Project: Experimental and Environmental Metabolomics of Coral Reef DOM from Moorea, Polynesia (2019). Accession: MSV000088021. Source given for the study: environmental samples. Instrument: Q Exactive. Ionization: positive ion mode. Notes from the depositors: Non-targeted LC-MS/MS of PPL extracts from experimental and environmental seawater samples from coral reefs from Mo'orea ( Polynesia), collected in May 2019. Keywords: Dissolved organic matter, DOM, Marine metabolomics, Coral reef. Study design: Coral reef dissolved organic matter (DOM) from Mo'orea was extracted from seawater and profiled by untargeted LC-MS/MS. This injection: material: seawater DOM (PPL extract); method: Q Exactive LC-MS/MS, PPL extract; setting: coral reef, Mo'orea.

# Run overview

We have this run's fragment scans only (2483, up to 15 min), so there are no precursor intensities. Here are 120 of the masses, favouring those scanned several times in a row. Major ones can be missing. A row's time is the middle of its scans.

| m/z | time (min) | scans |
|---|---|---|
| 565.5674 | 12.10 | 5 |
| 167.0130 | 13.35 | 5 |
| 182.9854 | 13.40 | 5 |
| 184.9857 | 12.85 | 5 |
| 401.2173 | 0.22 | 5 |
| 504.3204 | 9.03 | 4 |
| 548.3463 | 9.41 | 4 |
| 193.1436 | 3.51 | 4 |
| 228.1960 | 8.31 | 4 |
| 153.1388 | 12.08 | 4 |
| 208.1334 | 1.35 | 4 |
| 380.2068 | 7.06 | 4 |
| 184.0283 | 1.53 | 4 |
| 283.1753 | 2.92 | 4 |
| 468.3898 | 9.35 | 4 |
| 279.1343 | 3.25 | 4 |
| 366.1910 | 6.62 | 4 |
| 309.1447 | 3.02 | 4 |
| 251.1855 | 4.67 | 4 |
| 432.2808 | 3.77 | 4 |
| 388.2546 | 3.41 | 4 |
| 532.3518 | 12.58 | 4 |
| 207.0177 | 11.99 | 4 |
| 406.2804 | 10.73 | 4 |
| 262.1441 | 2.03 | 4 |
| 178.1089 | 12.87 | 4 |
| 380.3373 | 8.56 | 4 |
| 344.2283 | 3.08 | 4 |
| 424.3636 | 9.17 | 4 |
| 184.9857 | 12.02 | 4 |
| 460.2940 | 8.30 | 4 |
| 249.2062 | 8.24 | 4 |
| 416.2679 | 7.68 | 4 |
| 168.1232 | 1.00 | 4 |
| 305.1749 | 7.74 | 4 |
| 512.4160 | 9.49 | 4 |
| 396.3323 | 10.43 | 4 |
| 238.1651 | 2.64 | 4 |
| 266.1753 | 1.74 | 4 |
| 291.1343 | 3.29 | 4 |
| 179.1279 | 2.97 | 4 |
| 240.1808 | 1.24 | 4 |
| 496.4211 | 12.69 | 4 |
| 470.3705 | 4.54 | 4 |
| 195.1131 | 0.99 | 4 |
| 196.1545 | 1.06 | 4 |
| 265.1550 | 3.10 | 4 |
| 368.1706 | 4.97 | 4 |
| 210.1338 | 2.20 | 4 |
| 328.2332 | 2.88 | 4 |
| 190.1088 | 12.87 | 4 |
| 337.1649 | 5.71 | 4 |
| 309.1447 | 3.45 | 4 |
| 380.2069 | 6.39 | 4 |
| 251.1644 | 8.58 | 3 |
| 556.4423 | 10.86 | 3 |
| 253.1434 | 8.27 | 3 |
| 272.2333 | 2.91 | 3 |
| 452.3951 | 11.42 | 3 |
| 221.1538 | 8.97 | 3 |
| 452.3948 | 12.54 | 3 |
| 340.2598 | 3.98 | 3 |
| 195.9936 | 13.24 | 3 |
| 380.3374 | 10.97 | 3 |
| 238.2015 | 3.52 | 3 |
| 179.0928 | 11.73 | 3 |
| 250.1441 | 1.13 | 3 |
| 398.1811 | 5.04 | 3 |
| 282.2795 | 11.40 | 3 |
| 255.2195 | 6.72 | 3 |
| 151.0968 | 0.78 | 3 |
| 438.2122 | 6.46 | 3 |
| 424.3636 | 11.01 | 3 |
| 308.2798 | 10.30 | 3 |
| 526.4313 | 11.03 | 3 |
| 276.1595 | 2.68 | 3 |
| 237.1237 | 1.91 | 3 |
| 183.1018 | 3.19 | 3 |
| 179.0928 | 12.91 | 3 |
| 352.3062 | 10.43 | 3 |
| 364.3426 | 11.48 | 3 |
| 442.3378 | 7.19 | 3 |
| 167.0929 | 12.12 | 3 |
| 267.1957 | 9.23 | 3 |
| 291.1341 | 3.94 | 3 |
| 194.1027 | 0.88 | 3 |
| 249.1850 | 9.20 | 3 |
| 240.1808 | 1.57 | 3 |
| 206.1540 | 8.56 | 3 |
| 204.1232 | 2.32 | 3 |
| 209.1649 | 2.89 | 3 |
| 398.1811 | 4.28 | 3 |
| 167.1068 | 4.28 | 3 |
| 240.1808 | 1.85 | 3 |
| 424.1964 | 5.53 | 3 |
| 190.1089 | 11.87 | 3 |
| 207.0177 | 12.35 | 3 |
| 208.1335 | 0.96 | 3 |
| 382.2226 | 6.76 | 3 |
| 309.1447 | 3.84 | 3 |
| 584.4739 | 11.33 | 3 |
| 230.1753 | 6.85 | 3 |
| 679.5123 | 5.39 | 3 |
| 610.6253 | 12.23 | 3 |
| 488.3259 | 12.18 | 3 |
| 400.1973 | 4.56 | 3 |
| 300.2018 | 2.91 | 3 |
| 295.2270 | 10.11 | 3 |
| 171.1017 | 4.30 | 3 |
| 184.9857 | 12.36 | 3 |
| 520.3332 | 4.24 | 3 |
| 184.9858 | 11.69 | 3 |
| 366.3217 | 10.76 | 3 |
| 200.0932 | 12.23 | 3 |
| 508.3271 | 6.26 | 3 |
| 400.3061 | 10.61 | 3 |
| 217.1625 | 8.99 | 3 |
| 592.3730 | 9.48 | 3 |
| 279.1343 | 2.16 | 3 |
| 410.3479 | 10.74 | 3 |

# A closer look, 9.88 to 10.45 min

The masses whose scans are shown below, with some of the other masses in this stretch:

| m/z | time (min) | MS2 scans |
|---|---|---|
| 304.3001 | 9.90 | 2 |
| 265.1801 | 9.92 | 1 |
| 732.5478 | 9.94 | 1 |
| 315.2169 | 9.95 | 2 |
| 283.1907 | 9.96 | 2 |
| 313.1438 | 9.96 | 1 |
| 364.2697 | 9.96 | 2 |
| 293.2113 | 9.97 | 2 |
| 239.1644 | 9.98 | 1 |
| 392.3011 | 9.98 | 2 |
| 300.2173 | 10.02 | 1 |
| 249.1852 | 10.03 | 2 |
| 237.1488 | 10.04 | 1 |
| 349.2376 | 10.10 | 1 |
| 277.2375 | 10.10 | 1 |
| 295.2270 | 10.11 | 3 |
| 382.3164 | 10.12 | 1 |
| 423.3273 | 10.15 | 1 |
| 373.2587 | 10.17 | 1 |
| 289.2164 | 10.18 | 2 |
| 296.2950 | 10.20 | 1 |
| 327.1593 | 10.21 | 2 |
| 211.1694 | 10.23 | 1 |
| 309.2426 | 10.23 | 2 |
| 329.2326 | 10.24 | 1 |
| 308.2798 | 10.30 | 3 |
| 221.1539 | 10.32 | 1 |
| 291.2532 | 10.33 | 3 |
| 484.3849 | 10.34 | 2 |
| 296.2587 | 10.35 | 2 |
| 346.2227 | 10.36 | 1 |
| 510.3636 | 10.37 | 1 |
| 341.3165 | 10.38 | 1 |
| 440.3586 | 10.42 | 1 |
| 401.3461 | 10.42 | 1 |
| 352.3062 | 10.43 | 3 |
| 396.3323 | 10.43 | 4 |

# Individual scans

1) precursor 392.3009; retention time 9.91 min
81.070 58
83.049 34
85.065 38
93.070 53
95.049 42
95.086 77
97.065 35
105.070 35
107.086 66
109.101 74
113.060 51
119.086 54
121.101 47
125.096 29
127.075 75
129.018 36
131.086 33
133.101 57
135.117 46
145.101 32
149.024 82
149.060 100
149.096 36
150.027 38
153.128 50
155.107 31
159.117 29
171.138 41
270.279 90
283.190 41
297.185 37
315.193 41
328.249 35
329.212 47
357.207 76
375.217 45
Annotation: Ion formula probably C20H42NO6+.
Annotated peaks: 81.070 = C6H9+; 83.049 = C5H7O+; 85.065 = C5H9O+; 93.070 = C7H9+; 95.049 = C6H7O+; 95.086 = C7H11+; 97.065 = C6H9O+; 105.070 = C8H9+; 107.086 = C8H11+; 109.101 = C8H13+; 113.060 = C6H9O2+; 119.086 = C9H11+; 125.096 = C8H13O+; 127.075 = C7H11O2+; 129.018 = C5H5O4+; 131.086 = C10H11+; 133.101 = C10H13+; 135.117 = C10H15+; 145.101 = C11H13+; 149.060 = C9H9O2+; 149.096 = C10H13O+; 153.128 = C10H17O+; 155.107 = C9H15O2+; 159.117 = C12H15+; 171.138 = C10H19O2+; 270.279 = C17H36NO+ (loss of C3H6O5); 328.249 = C18H34NO4+

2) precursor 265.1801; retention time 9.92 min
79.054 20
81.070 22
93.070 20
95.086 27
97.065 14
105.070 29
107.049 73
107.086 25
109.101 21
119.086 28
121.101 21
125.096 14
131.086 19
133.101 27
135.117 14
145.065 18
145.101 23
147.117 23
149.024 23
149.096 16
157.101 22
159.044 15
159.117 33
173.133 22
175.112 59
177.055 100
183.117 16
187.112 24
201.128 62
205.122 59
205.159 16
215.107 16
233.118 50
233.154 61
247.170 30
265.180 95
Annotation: Composition C16H25O3+; not identified further.
Annotated peaks: 79.054 = C6H7+ (loss of C10H18O3); 81.070 = C6H9+ (loss of C10H16O3); 93.070 = C7H9+ (loss of C9H16O3); 95.086 = C7H11+ (loss of C9H14O3); 97.065 = C6H9O+ (loss of C10H16O2); 105.070 = C8H9+ (loss of C8H16O3); 107.049 = C7H7O+ (loss of C9H18O2); 107.086 = C8H11+ (loss of C8H14O3); 109.101 = C8H13+ (loss of C8H12O3); 119.086 = C9H11+ (loss of C7H14O3); 125.096 = C8H13O+ (loss of C8H12O2); 131.086 = C10H11+ (loss of C6H14O3); 133.101 = C10H13+ (loss of C6H12O3); 135.117 = C10H15+ (loss of C6H10O3); 145.065 = C10H9O+; 145.101 = C11H13+ (loss of C5H12O3); 147.117 = C11H15+ (loss of C5H10O3); 149.096 = C10H13O+ (loss of C6H12O2); 159.117 = C12H15+ (loss of C4H10O3); 173.133 = C13H17+ (loss of C3H8O3); 175.112 = C12H15O+ (loss of C4H10O2); 183.117 = C14H15+; 187.112 = C13H15O+; 201.128 = C14H17O+; 205.122 = C13H17O2+ (loss of C3H8O); 205.159 = C14H21O+ (loss of C2H4O2); 233.154 = C15H21O2+ (loss of CH4O); 247.170 = C16H23O2+ (loss of H2O); 265.180 = C16H25O3+ (precursor)

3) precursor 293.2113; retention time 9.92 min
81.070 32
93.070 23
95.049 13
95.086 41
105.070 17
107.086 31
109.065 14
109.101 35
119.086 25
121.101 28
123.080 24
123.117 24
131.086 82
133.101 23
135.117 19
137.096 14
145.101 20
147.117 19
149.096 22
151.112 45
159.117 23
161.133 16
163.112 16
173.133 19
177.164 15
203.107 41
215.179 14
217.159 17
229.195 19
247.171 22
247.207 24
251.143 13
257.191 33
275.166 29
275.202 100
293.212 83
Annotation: Likely formula C18H28O3 ([M+H]+, ion C18H29O3+).
Annotated peaks: 81.070 = C6H9+; 93.070 = C7H9+; 95.049 = C6H7O+ (loss of C12H22O2); 95.086 = C7H11+ (loss of C11H18O3); 105.070 = C8H9+ (loss of C10H20O3); 107.086 = C8H11+ (loss of C10H18O3); 109.065 = C7H9O+ (loss of C11H20O2); 109.101 = C8H13+ (loss of C10H16O3); 119.086 = C9H11+ (loss of C9H18O3); 123.080 = C8H11O+ (loss of C10H18O2); 123.117 = C9H15+ (loss of C9H14O3); 131.086 = C10H11+ (loss of C8H18O3); 133.101 = C10H13+ (loss of C8H16O3); 135.117 = C10H15+ (loss of C8H14O3); 137.096 = C9H13O+ (loss of C9H16O2); 145.101 = C11H13+ (loss of C7H16O3); 147.117 = C11H15+ (loss of C7H14O3); 149.096 = C10H13O+ (loss of C8H16O2); 151.112 = C10H15O+ (loss of C8H14O2); 159.117 = C12H15+ (loss of C6H14O3); 161.133 = C12H17+ (loss of C6H12O3); 163.112 = C11H15O+ (loss of C7H14O2); 173.133 = C13H17+ (loss of C5H12O3); 177.164 = C13H21+ (loss of C5H8O3); 215.179 = C16H23+ (loss of C2H6O3); 217.159 = C15H21O+ (loss of C3H8O2); 229.195 = C17H25+ (loss of CH2O2 + H2O); 247.207 = C17H27O+ (loss of CH2O2); 275.202 = C18H27O2+ (loss of H2O); 293.212 = C18H29O3+ (precursor)

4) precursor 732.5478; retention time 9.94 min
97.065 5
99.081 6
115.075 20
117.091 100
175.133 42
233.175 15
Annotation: [M+NH4]+ of C36H74O13; best candidate, uncertain: PPG (12), CC(O)COC(C)COC(C)COC(C)COC(C)COC(C)COC(C)COC(C)COC(C)COC(C)COC(C)COC(C)CO. Class: Organooxygen compounds.
Annotated peaks: 97.065 = C6H9O+; 99.081 = C6H11O+; 115.075 = C6H11O2+; 117.091 = C6H13O2+; 175.133 = C9H19O3+; 233.175 = C12H25O4+
Possible structures for C36H74O13 [M+NH4]+ (probability): PPG (12), CC(O)COC(C)COC(C)COC(C)COC(C)COC(C)COC(C)COC(C)COC(C)COC(C)COC(C)COC(C)CO (69%); OCCCOCCCOCCCOCCCOCCCOCCCOCCCOCCCOCCCOCCCOCCCOCCCO (5%); not listed (26%)

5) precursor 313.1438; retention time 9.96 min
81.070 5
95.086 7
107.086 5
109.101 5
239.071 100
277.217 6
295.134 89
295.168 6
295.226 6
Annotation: Composition C19H21O4+; not identified further.
Annotated peaks: 81.070 = C6H9+; 95.086 = C7H11+; 107.086 = C8H11+; 109.101 = C8H13+; 239.071 = C15H11O3+ (loss of C4H10O); 295.134 = C19H19O3+ (loss of H2O)

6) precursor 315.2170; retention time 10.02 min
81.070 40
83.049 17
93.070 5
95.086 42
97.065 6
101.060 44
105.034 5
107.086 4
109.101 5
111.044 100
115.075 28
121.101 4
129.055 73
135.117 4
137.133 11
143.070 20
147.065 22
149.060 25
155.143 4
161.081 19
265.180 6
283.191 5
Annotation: Likely formula C17H30O5 ([M+H]+, ion C17H31O5+).
Annotated peaks: 81.070 = C6H9+; 83.049 = C5H7O+; 93.070 = C7H9+; 95.086 = C7H11+; 97.065 = C6H9O+; 101.060 = C5H9O2+; 105.034 = C7H5O+; 107.086 = C8H11+; 109.101 = C8H13+; 111.044 = C6H7O2+; 115.075 = C6H11O2+; 129.055 = C6H9O3+ (loss of C11H22O2); 135.117 = C10H15+ (loss of C7H16O5); 137.133 = C10H17+ (loss of C7H14O5); 143.070 = C7H11O3+ (loss of C10H20O2); 147.065 = C6H11O4+ (loss of C11H20O); 149.060 = C9H9O2+; 155.143 = C10H19O+ (loss of C7H12O4); 161.081 = C7H13O4+ (loss of C10H18O); 265.180 = C16H25O3+; 283.191 = C16H27O4+ (loss of CH4O)

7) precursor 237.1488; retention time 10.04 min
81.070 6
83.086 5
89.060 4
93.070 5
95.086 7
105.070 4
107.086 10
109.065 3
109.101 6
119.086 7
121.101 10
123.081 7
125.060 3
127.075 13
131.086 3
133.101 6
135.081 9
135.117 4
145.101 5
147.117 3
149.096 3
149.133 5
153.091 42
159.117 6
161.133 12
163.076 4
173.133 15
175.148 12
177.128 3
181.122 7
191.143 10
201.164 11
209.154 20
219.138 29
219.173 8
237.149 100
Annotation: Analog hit: Terrecyclic Acid | C=C1C(=O)CC2C3CCC(C(=O)O)C12CC3(C)C | [M+H]+ | delta -12.0000 | -C. (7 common, 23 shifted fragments) So [M+H]+ of C14H20O3. The scaffold is a hypothesis.
Annotated peaks: 81.070 = C6H9+ (loss of C8H12O3); 83.086 = C6H11+ (loss of C8H10O3); 93.070 = C7H9+ (loss of C7H12O3); 95.086 = C7H11+ (loss of C7H10O3); 105.070 = C8H9+ (loss of C6H12O3); 107.086 = C8H11+ (loss of C6H10O3); 109.065 = C7H9O+ (loss of C7H12O2); 109.101 = C8H13+ (loss of C6H8O3); 119.086 = C9H11+ (loss of C5H10O3); 123.081 = C8H11O+ (loss of C6H10O2); 131.086 = C10H11+ (loss of C4H10O3); 133.101 = C10H13+ (loss of C4H8O3); 135.081 = C9H11O+ (loss of C5H10O2); 135.117 = C10H15+ (loss of C4H6O3); 145.101 = C11H13+ (loss of C3H8O3); 147.117 = C11H15+ (loss of C3H6O3); 149.096 = C10H13O+ (loss of C4H8O2); 149.133 = C11H17+ (loss of C3H4O3); 153.091 = C9H13O2+ (loss of C5H8O); 159.117 = C12H15+ (loss of C2H6O3); 161.133 = C12H17+ (loss of C2H4O3); 163.076 = C10H11O2+ (loss of C4H10O); 173.133 = C13H17+ (loss of CH2O2 + H2O); 175.148 = C13H19+ (loss of CH2O3); 177.128 = C12H17O+ (loss of C2H4O2); 191.143 = C13H19O+ (loss of CH2O2); 209.154 = C13H21O2+ (loss of CO); 219.138 = C14H19O2+ (loss of H2O); 237.149 = C14H21O3+ (precursor)

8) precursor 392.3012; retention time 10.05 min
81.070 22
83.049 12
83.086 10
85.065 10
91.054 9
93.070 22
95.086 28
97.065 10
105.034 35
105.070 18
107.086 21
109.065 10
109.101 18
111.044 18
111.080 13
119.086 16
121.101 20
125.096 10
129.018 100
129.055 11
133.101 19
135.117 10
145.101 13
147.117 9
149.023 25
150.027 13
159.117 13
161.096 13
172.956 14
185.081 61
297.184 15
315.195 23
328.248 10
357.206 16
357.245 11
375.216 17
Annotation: Likely formula C20H38O6 ([M+NH4]+, ion C20H42NO6+). A better scan would help confirm this.
Annotated peaks: 81.070 = C6H9+; 83.049 = C5H7O+; 83.086 = C6H11+; 85.065 = C5H9O+; 91.054 = C7H7+; 93.070 = C7H9+; 95.086 = C7H11+; 97.065 = C6H9O+; 105.034 = C7H5O+; 105.070 = C8H9+; 107.086 = C8H11+; 109.065 = C7H9O+; 109.101 = C8H13+; 111.044 = C6H7O2+; 111.080 = C7H11O+; 119.086 = C9H11+; 125.096 = C8H13O+; 129.018 = C5H5O4+; 129.055 = C6H9O3+; 133.101 = C10H13+; 135.117 = C10H15+; 145.101 = C11H13+; 147.117 = C11H15+; 159.117 = C12H15+; 161.096 = C11H13O+; 185.081 = C9H13O4+; 328.248 = C18H34NO4+

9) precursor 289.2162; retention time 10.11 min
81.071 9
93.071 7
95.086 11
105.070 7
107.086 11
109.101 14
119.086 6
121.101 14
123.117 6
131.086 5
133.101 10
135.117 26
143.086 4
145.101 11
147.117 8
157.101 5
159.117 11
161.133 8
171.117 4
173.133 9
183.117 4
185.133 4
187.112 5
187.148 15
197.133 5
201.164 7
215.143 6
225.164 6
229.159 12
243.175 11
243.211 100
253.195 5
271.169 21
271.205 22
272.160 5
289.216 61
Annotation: Composition C19H29O2+; not identified further.
Annotated peaks: 95.086 = C7H11+ (loss of C12H18O2); 105.070 = C8H9+ (loss of C11H20O2); 107.086 = C8H11+ (loss of C11H18O2); 109.101 = C8H13+ (loss of C11H16O2); 119.086 = C9H11+ (loss of C10H18O2); 123.117 = C9H15+ (loss of C10H14O2); 131.086 = C10H11+ (loss of C9H18O2); 133.101 = C10H13+ (loss of C9H16O2); 135.117 = C10H15+ (loss of C9H14O2); 143.086 = C11H11+ (loss of C8H18O2); 145.101 = C11H13+ (loss of C8H16O2); 147.117 = C11H15+ (loss of C8H14O2); 157.101 = C12H13+ (loss of C7H16O2); 159.117 = C12H15+ (loss of C7H14O2); 161.133 = C12H17+ (loss of C7H12O2); 171.117 = C13H15+ (loss of C6H14O2); 173.133 = C13H17+ (loss of C6H12O2); 185.133 = C14H17+ (loss of C5H12O2); 187.112 = C13H15O+ (loss of C6H14O); 187.148 = C14H19+ (loss of C5H10O2); 201.164 = C15H21+ (loss of C4H8O2); 215.143 = C15H19O+ (loss of C4H10O); 225.164 = C17H21+; 229.159 = C16H21O+ (loss of C3H8O); 243.175 = C17H23O+ (loss of C2H6O); 243.211 = C18H27+ (loss of CH2O2); 253.195 = C19H25+ (loss of 2 H2O); 271.205 = C19H27O+ (loss of H2O); 289.216 = C19H29O2+ (precursor)

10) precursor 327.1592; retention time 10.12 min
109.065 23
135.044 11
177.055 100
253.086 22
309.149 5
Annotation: Composition C20H23O4+; not identified further.
Annotated peaks: 109.065 = C7H9O+; 135.044 = C8H7O2+ (loss of C12H16O2); 177.055 = C10H9O3+ (loss of C10H14O); 253.086 = C16H13O3+ (loss of C4H10O); 309.149 = C20H21O3+ (loss of H2O)

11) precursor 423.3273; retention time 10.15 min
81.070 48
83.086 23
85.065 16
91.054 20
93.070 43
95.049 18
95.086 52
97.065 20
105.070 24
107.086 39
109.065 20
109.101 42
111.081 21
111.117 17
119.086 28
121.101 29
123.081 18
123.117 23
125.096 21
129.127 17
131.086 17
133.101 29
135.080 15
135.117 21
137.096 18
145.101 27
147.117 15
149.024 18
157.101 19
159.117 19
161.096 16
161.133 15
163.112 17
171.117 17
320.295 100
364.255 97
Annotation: Precursor loses C3H9N to 364.255. Low-mass fragments fit 171.117 C13H15+, 163.112 C11H15O+, 161.133 C12H17+, 159.117 C12H15+, 157.101 C12H13+, 147.117 C11H15+, 145.101 C11H13+, 137.096 C9H13O+, 135.117 C10H15+, 135.080 C9H11O+, 133.101 C10H13+, 131.086 C10H11+, 129.127 C8H17O+, 125.096 C8H13O+, 123.117 C9H15+, 123.081 C8H11O+, 119.086 C9H11+, 111.117 C8H15+, 111.081 C7H11O+, 109.101 C8H13+, 109.065 C7H9O+, 107.086 C8H11+, 105.070 C8H9+, 97.065 C6H9O+, 95.086 C7H11+, 95.049 C6H7O+, 93.070 C7H9+, 91.054 C7H7+, 85.065 C5H9O+, 83.086 C6H11+, 81.070 C6H9+. Formula: undetermined. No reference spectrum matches.

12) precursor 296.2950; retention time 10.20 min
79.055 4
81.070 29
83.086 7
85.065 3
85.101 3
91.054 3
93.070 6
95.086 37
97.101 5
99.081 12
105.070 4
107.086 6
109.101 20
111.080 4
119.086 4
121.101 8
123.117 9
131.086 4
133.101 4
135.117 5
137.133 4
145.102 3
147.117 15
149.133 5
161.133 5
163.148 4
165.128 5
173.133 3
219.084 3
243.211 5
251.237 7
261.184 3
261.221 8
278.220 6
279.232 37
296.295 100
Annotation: Composition C19H38NO+; not identified further. Possibly formed in the source.
Annotated peaks: 79.055 = C6H7+; 81.070 = C6H9+; 83.086 = C6H11+; 85.065 = C5H9O+; 85.101 = C6H13+; 91.054 = C7H7+; 93.070 = C7H9+; 95.086 = C7H11+; 97.101 = C7H13+ (loss of C12H25NO); 99.081 = C6H11O+ (loss of C13H27N); 105.070 = C8H9+; 107.086 = C8H11+; 109.101 = C8H13+ (loss of C11H25NO); 111.080 = C7H11O+ (loss of C12H27N); 119.086 = C9H11+; 123.117 = C9H15+ (loss of C10H23NO); 133.101 = C10H13+; 135.117 = C10H15+; 137.133 = C10H17+ (loss of C9H21NO); 147.117 = C11H15+; 149.133 = C11H17+; 161.133 = C12H17+; 251.237 = C17H31O+ (loss of C2H7N); 296.295 = C19H38NO+ (precursor)

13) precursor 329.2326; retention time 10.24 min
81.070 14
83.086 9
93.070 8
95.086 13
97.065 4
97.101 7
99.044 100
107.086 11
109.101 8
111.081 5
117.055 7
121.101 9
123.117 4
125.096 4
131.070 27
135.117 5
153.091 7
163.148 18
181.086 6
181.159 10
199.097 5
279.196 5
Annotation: Composition C18H33O5+; not identified further.
Annotated peaks: 81.070 = C6H9+; 83.086 = C6H11+; 93.070 = C7H9+; 95.086 = C7H11+; 97.065 = C6H9O+; 97.101 = C7H13+; 99.044 = C5H7O2+; 107.086 = C8H11+; 109.101 = C8H13+; 111.081 = C7H11O+; 117.055 = C5H9O3+; 123.117 = C9H15+; 125.096 = C8H13O+; 131.070 = C6H11O3+ (loss of C12H22O2); 135.117 = C10H15+ (loss of C8H18O5); 153.091 = C9H13O2+ (loss of C9H20O3); 163.148 = C12H19+ (loss of C6H14O5); 181.159 = C12H21O+ (loss of C6H12O4); 199.097 = C10H15O4+ (loss of C8H18O); 279.196 = C17H27O3+

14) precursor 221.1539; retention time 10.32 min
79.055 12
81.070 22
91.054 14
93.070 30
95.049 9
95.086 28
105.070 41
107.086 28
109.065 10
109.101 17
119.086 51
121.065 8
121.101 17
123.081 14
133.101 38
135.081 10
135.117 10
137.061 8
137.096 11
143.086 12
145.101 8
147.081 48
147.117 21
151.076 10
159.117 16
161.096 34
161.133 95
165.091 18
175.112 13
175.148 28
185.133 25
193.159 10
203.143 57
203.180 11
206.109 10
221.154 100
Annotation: Level 3: related to the [M+H-H2O]+ ion of 2-(6-hydroxy-6-methyloctyl)-2H-furan-5-one, CCC(C)(O)CCCCCC1C=CC(=O)O1, with +C (+12.0000 Da). (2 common, 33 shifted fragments) Ion formula C14H21O2+. The formula is firmer than the structure.
Annotated peaks: 79.055 = C6H7+ (loss of C8H14O2); 81.070 = C6H9+ (loss of C8H12O2); 91.054 = C7H7+ (loss of C7H14O2); 93.070 = C7H9+ (loss of C7H12O2); 95.049 = C6H7O+ (loss of C8H14O); 95.086 = C7H11+ (loss of C7H10O2); 105.070 = C8H9+ (loss of C6H12O2); 107.086 = C8H11+ (loss of C6H10O2); 109.065 = C7H9O+ (loss of C7H12O); 109.101 = C8H13+ (loss of C6H8O2); 119.086 = C9H11+ (loss of C5H10O2); 121.065 = C8H9O+ (loss of C6H12O); 123.081 = C8H11O+ (loss of C6H10O); 133.101 = C10H13+ (loss of C4H8O2); 135.081 = C9H11O+ (loss of C5H10O); 135.117 = C10H15+ (loss of C4H6O2); 137.061 = C8H9O2+ (loss of C6H12); 143.086 = C11H11+; 145.101 = C11H13+ (loss of C3H8O2); 147.081 = C10H11O+ (loss of C4H10O); 147.117 = C11H15+ (loss of C3H6O2); 151.076 = C9H11O2+ (loss of C5H10); 159.117 = C12H15+ (loss of C2H6O2); 161.096 = C11H13O+ (loss of C3H8O); 161.133 = C12H17+ (loss of C2H4O2); 165.091 = C10H13O2+ (loss of C4H8); 175.148 = C13H19+ (loss of CH2O2); 185.133 = C14H17+ (loss of 2 H2O); 203.143 = C14H19O+ (loss of H2O); 221.154 = C14H21O2+ (precursor)

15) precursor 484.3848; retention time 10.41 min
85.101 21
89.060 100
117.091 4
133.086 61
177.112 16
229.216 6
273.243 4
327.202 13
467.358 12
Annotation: [M+NH4]+ of C24H50O8; a weak lead is CCCCCCCCCCOCCOCCOCCOCCOCCOCCOCCO or something close to it. Class: Organooxygen compounds.
Annotated peaks: 85.101 = C6H13+; 89.060 = C4H9O2+; 117.091 = C6H13O2+; 133.086 = C6H13O3+; 177.112 = C8H17O4+; 229.216 = C14H29O2+; 327.202 = C14H31O8+ (loss of C10H23N); 467.358 = C24H51O8+ (loss of NH3)

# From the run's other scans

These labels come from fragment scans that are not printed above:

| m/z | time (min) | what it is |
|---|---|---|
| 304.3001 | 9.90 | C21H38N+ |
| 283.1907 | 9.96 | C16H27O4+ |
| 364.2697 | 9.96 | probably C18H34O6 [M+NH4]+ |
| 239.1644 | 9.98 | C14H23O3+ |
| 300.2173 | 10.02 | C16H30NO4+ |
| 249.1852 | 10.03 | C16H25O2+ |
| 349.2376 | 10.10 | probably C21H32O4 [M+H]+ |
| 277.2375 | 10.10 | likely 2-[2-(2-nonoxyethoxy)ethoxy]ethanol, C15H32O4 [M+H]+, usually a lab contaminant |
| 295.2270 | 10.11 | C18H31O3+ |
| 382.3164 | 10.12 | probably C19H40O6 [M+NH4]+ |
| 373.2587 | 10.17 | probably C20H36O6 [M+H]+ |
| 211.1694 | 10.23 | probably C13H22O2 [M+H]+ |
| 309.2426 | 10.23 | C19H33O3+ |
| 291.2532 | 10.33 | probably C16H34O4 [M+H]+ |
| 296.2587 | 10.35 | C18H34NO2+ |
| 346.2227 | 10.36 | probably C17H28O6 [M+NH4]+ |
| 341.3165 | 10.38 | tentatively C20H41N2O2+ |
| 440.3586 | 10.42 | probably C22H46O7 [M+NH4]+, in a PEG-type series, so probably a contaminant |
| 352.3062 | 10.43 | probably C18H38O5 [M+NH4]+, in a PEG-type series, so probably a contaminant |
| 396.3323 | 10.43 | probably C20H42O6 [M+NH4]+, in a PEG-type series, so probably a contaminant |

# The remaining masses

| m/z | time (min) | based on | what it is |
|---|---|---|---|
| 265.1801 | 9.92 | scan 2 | C16H25O3+ |
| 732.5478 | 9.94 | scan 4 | tentatively PPG (12), C36H74O13 [M+NH4]+, usually a lab contaminant |
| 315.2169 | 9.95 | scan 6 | probably C17H30O5 [M+H]+ |
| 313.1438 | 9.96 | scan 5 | C19H21O4+ |
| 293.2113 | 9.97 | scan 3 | probably C18H28O3 [M+H]+ |
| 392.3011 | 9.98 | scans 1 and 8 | probably C20H38O6 [M+NH4]+ |
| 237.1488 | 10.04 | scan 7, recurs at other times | probably C14H20O3 [M+H]+ (perhaps background, or a peak's tail) |
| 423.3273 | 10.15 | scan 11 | unassigned |
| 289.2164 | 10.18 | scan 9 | C19H29O2+ |
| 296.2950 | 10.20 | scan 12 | probably C19H38NO+ |
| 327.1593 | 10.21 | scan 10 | C20H23O4+ |
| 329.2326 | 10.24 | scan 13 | C18H33O5+ |
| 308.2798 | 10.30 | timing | probably [M+NH4]+ of the molecule that gives 291.2532 (C16H34O4) |
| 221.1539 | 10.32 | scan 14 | C14H21O2+ |
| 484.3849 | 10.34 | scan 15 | tentatively CCCCCCCCCCOCCOCCOCCOCCOCCOCCOCCO or an isomer, C24H50O8 [M+NH4]+, usually a lab contaminant |
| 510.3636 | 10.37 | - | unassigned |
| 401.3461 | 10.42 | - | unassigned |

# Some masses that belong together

- At 10.33 min, 2 masses probably come from one molecule, C16H34O4: 291.2532 [M+H]+ and 308.2798 [M+NH4]+.